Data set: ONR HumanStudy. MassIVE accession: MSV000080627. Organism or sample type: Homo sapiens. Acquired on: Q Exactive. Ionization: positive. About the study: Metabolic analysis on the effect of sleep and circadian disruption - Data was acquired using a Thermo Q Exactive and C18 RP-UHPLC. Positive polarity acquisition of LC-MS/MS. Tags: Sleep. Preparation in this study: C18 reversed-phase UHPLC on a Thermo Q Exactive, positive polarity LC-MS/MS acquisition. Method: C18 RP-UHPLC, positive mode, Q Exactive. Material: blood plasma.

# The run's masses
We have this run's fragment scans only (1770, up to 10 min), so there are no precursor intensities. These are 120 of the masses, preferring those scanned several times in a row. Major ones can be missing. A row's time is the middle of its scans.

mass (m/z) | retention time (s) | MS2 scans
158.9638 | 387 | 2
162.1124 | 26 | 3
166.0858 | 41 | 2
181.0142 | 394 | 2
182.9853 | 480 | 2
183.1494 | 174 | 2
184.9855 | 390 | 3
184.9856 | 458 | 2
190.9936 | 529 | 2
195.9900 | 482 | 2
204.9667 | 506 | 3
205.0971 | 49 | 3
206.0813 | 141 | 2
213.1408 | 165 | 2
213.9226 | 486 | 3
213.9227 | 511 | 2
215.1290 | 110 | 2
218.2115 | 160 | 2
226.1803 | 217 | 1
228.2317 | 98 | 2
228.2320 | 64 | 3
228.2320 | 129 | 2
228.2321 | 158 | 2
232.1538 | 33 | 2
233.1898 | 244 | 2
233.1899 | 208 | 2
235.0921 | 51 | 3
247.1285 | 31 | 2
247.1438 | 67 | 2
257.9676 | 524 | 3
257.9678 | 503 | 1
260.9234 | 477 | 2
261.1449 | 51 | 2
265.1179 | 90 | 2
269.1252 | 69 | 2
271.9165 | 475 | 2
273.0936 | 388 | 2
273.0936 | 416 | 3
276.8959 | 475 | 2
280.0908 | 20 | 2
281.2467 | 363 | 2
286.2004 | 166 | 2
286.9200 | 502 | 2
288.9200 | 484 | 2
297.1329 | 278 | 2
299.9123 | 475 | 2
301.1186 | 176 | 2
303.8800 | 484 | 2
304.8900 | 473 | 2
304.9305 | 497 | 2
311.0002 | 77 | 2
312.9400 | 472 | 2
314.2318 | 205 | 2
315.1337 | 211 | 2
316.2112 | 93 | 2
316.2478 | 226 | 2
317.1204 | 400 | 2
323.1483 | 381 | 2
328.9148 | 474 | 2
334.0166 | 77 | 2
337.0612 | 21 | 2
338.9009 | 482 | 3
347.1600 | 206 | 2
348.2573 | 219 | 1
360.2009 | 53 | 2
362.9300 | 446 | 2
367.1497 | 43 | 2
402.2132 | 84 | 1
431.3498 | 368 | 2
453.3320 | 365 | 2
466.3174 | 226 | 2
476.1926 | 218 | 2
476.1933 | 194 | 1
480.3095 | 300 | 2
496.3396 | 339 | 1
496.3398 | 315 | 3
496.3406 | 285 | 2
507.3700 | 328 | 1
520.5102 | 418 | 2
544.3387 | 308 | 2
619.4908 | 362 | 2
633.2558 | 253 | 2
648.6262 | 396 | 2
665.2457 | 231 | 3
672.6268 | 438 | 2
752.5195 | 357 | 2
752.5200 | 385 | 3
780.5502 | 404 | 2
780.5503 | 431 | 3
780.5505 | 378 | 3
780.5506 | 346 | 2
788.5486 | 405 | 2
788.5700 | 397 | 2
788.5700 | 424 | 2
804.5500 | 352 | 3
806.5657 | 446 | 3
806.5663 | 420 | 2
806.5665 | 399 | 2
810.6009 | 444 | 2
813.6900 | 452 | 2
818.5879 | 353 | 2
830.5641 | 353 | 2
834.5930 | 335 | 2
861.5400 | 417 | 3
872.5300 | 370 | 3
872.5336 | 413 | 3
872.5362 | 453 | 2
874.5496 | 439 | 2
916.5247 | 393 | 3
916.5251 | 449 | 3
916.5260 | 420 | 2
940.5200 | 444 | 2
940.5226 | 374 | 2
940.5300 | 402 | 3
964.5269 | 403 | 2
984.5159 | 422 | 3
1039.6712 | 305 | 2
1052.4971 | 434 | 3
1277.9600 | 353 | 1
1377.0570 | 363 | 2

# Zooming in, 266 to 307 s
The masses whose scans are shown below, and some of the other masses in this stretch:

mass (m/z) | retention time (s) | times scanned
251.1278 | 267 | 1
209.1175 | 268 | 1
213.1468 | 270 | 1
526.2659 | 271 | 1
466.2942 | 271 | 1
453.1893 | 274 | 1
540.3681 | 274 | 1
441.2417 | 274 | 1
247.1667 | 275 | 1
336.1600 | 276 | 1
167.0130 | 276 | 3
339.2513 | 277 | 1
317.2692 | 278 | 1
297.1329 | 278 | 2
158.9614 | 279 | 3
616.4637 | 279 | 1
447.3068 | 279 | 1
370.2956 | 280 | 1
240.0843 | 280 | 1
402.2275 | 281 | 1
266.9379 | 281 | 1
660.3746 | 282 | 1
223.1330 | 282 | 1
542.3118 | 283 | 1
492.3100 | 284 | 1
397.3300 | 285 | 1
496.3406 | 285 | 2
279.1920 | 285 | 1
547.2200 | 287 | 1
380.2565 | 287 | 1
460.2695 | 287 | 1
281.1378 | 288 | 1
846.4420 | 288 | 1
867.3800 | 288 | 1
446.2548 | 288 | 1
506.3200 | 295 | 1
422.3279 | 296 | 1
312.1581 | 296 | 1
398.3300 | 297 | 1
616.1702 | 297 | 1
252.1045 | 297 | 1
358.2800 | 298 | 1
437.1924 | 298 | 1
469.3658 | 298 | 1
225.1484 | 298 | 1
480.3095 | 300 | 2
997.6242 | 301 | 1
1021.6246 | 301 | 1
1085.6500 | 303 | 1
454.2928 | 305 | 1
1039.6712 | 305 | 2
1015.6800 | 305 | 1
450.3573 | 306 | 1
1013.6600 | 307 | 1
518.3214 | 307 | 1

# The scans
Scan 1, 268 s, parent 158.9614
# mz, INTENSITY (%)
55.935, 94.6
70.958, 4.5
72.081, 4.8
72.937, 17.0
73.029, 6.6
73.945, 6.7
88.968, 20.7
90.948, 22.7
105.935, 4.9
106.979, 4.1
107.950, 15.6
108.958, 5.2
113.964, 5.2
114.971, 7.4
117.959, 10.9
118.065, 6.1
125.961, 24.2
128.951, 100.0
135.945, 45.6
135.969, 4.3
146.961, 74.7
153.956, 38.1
Likely salt cluster ion. Confidence 0.80.

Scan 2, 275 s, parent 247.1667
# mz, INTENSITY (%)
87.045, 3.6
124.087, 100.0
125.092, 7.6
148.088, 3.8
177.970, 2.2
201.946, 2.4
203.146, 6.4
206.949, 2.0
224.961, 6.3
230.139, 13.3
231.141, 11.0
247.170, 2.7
Tentative composition C12H19N6+. This scan alone may not settle the call. Confidence 0.77.
Assigned peaks:
230.139 = C12H16N5+ loss of NH3
124.087 = C6H10N3+ loss of C6H9N3

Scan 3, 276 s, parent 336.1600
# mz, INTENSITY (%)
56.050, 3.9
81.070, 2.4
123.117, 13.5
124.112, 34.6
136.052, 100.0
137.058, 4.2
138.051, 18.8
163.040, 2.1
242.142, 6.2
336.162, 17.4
Fragments with one fitting formula: 124.112 C8H14N+, 123.117 C9H15+.

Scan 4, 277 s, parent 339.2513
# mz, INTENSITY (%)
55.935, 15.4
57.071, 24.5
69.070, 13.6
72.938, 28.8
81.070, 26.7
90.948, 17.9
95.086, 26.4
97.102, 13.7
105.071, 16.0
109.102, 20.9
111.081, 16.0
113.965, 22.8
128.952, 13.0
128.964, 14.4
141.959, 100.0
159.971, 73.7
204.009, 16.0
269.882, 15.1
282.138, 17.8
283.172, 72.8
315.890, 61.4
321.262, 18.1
Fragments with one fitting formula: 111.081 C7H11O+, 109.102 C8H13+, 105.071 C8H9+, 97.102 C7H13+, 95.086 C7H11+, 81.070 C6H9+, 69.070 C5H9+, 57.071 C4H9+.

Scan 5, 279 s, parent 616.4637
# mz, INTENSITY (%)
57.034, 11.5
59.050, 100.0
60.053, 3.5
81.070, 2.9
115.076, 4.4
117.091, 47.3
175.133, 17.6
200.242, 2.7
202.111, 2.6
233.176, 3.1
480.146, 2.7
Likely PPG (10), CC(O)COC(C)COC(C)COC(C)COC(C)COC(C)COC(C)COC(C)COC(C)COC(C)CO (C30H62O11, [M+NH4]+). Confidence 0.81. Likely class: Organooxygen compounds.
Assigned peaks:
175.133 = C9H19O3+
117.091 = C6H13O2+
115.076 = C6H11O2+
59.050 = C3H7O+
57.034 = C3H5O+
Chance of each structure for C30H62O11 [M+NH4]+:
0.81 PPG (10), CC(O)COC(C)COC(C)COC(C)COC(C)COC(C)COC(C)COC(C)COC(C)COC(C)CO
0.06 CC(O)COC(C)COC(C)COC(C)COC(C)COCC(C)OCC(C)OCC(C)OCC(C)OCC(C)O
0.13 none of these

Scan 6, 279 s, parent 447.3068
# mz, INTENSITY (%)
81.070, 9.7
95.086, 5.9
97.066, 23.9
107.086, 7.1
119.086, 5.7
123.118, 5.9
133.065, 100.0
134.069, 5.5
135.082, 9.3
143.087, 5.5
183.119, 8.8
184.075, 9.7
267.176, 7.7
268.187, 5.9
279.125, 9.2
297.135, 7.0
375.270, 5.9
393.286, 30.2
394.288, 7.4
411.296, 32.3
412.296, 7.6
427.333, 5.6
Tentative composition C27H43O5+. This scan alone may not settle the call. Confidence 0.68.
Assigned peaks:
375.270 = C27H35O+
133.065 = C9H9O+
123.118 = C9H15+
119.086 = C9H11+
107.086 = C8H11+
97.066 = C6H9O+
95.086 = C7H11+
81.070 = C6H9+

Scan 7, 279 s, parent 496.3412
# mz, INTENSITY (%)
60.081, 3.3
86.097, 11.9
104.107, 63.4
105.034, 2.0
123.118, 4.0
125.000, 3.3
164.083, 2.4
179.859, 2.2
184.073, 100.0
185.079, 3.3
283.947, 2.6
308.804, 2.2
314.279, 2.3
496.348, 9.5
Lipid: LPC 16:0 (C24H50NO7P, [M+H]+).
Assigned peaks:
184.073 = C5H15NO4P+
123.118 = C9H15+
104.107 = C5H14NO+
86.097 = C5H12N+

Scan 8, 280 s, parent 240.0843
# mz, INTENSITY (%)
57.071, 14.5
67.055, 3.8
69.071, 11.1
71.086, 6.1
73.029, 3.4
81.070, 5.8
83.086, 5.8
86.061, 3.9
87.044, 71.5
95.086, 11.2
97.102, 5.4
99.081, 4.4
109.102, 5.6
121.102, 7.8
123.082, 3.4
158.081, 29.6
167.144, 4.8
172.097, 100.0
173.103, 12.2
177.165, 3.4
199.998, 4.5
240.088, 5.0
C11H14NO5+; most likely C11H13NO5 as [M+H]+. No structure assigned. Confidence 0.72.
Assigned peaks:
240.088 = precursor
158.081 = C7H12NO3+ loss of C4H2O2
121.102 = C9H13+ loss of C2HNO5
109.102 = C8H13+ loss of C3HNO5
99.081 = C6H11O+ loss of C5H3NO4
95.086 = C7H11+ loss of C4H3NO5
87.044 = C4H7O2+ loss of C7H7NO3
83.086 = C6H11+ loss of C5H3NO5
81.070 = C6H9+ loss of C5H5NO5
71.086 = C5H11+ loss of C6H3NO5
69.071 = C5H9+ loss of C6H5NO5
57.071 = C4H9+ loss of C7H5NO5

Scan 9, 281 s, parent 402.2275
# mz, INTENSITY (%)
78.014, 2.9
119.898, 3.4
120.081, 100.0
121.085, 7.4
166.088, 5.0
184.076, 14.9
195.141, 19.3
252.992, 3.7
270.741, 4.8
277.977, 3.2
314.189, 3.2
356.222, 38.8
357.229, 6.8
C23H32NO5+; most likely C23H31NO5 as [M+H]+. No structure assigned. Confidence 0.86. Likely class: Carboxylic acids and derivatives.
Assigned peaks:
356.222 = C22H30NO3+ loss of CH2O2
184.076 = C12H10NO+
120.081 = C8H10N+

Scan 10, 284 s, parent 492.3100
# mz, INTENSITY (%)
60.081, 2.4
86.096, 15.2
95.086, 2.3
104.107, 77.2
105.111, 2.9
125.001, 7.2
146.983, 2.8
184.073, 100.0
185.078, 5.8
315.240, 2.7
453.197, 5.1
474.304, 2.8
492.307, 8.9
Tentatively the lipid LPC 16:2 (C24H46NO7P, [M+H]+). Confidence 0.66.
Assigned peaks:
492.307 = precursor
184.073 = C5H15NO4P+
104.107 = C5H14NO+
86.096 = C5H12N+

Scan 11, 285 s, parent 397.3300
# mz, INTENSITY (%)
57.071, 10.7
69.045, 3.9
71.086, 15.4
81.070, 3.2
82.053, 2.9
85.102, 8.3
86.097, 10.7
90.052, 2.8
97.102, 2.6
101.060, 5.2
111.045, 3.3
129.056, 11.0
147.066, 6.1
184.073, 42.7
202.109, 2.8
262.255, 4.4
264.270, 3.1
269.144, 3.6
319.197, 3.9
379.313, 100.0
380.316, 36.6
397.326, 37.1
Fragments with one fitting formula: 101.060 C5H9O2+, 86.097 C5H12N+, 85.102 C6H13+, 71.086 C5H11+, 57.071 C4H9+.

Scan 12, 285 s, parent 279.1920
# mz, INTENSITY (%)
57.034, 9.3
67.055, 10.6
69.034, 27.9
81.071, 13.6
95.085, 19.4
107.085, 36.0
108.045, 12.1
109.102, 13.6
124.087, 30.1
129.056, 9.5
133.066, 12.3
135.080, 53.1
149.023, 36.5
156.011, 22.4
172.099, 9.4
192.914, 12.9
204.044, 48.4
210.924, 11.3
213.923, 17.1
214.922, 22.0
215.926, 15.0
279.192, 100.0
Fragments with one fitting formula: 109.102 C8H13+, 95.085 C7H11+, 81.071 C6H9+, 67.055 C5H7+, 57.034 C3H5O+.

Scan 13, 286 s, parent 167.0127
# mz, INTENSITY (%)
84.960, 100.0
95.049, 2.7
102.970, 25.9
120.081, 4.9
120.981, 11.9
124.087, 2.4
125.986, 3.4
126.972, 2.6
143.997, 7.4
Likely inorganic or metal-containing ion. Confidence 0.80.

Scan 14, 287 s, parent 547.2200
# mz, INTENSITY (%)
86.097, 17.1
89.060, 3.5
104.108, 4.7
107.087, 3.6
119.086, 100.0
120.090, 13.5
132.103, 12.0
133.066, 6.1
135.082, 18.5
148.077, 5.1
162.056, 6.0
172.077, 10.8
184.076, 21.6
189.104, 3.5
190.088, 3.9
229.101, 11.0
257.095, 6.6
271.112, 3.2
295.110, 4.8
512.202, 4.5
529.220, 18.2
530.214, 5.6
Fragments with one fitting formula: 119.086 C9H11+, 86.097 C5H12N+.

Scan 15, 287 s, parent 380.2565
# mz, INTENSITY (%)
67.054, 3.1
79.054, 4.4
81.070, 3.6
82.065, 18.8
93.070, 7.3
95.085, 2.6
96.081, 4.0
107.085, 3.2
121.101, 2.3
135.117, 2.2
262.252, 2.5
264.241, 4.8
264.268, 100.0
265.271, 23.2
Likely the lipid SPBP 18:1;O2 (C18H38NO5P, [M+H]+).

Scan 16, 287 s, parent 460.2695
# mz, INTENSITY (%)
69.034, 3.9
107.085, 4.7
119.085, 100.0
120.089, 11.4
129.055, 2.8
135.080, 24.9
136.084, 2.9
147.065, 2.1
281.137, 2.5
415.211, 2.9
Fragments with one fitting formula: 119.085 C9H11+. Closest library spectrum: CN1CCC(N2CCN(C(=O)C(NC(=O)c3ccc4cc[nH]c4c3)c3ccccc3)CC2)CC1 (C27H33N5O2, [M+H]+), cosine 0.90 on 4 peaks; too weak to name it.

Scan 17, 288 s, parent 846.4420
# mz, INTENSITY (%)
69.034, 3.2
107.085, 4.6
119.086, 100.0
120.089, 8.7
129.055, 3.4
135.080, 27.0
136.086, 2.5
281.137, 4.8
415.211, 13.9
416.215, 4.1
Tentative composition C48H64NO12+. Another ion of the same compound would help confirm this. Confidence 0.70.
Assigned peaks:
415.211 = C24H31O6+
281.137 = C15H21O5+
135.080 = C9H11O+
119.086 = C9H11+
107.085 = C8H11+

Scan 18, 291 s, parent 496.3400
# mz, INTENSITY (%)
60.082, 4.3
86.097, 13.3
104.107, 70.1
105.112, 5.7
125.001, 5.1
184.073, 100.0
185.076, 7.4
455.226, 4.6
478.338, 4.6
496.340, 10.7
Lipid: LPC 16:0 (C24H50NO7P, [M+H]+).
Assigned peaks:
496.340 = precursor
184.073 = C5H15NO4P+
104.107 = C5H14NO+
86.097 = C5H12N+
60.082 = C3H10N+

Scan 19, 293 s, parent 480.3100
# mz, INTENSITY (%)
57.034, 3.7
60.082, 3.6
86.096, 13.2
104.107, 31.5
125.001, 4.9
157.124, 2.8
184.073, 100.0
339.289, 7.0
Composition C23H47NO7P+; not identified further. Confidence 1.00. Likely class: Glycerophospholipids.
Assigned peaks:
339.289 = C21H39O3+ loss of C2H8NO4P
184.073 = C5H15NO4P+
104.107 = C5H14NO+
86.096 = C5H12N+

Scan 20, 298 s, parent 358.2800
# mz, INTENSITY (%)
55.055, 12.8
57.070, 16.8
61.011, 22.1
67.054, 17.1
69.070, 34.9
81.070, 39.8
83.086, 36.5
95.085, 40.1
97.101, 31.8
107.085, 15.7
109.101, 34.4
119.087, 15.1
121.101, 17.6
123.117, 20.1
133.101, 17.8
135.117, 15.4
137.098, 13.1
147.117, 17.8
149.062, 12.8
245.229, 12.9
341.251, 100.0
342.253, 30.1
Fragments with one fitting formula: 147.117 C11H15+, 135.117 C10H15+, 133.101 C10H13+, 123.117 C9H15+, 121.101 C9H13+, 109.101 C8H13+, 107.085 C8H11+, 97.101 C7H13+, 95.085 C7H11+, 83.086 C6H11+, 81.070 C6H9+, 69.070 C5H9+, 67.054 C5H7+, 57.070 C4H9+, 55.055 C4H7+.

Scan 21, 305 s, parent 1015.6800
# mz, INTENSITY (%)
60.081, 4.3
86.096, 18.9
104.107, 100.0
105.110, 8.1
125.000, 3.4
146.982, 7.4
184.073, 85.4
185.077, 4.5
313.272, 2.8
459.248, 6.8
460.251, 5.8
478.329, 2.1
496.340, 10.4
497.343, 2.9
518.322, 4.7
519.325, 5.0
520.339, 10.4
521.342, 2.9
Fragments with one fitting formula: 104.107 C5H14NO+, 86.096 C5H12N+.

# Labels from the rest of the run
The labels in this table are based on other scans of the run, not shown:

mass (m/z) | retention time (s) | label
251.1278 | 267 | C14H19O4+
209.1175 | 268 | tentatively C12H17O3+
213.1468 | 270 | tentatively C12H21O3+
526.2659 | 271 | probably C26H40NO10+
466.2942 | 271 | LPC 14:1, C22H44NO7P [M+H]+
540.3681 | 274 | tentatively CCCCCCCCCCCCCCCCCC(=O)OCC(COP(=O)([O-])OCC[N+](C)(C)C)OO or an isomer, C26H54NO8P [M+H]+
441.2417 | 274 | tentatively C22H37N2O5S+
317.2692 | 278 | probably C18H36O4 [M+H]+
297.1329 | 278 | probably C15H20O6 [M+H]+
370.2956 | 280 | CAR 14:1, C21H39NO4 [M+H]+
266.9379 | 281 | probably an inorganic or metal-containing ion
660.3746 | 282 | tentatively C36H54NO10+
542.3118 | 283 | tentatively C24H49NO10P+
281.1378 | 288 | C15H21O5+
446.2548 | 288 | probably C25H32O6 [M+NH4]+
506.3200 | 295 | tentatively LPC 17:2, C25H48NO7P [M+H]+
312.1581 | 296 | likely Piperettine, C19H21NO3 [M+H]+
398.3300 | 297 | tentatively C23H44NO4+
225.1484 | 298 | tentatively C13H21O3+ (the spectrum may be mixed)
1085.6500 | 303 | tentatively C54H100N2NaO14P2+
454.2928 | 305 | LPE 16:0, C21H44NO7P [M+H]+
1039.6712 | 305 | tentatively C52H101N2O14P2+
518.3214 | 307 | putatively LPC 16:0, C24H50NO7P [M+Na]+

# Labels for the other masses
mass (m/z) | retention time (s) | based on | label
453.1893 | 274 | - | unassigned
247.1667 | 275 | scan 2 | tentatively C12H19N6+
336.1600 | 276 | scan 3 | unassigned
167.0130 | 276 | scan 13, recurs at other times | probably an inorganic or metal-containing ion (perhaps background, or a peak's tail)
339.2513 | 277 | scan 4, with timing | probably [M+Na]+ of the molecule that gives 317.2692 (C18H36O4)
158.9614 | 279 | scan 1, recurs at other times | probably a salt cluster ion (perhaps background, or a peak's tail)
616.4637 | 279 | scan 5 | likely PPG (10), C30H62O11 [M+NH4]+, usually a lab contaminant
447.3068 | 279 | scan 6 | tentatively C27H43O5+
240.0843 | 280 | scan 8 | probably C11H13NO5 [M+H]+
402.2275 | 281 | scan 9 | probably C23H31NO5 [M+H]+
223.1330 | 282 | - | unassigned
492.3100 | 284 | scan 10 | tentatively LPC 16:2, C24H46NO7P [M+H]+
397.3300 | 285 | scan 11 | unassigned
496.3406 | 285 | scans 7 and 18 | LPC 16:0, C24H50NO7P [M+H]+
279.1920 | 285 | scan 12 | unassigned
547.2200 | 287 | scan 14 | unassigned
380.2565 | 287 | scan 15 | likely SPBP 18:1;O2, C18H38NO5P [M+H]+
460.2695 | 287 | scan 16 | unassigned
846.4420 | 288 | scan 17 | tentatively C48H64NO12+
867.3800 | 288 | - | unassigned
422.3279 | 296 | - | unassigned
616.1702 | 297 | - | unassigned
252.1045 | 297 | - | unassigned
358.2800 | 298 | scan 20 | unassigned
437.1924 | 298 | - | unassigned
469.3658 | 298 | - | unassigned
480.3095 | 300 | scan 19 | C23H47NO7P+
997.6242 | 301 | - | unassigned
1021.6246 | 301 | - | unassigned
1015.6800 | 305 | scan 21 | unassigned
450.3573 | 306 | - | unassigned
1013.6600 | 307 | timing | probably [2M+Na]+ of the molecule that gives 518.3214 (putatively LPC 16:0)

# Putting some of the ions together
- At 278 s, 2 masses probably come from one molecule, C18H36O4: 317.2692 [M+H]+ and 339.2513 [M+Na]+.
- At 307 s, 2 masses probably come from one molecule, putatively LPC 16:0 (C24H50NO7P): 518.3214 [M+Na]+ and 1013.6600 [2M+Na]+.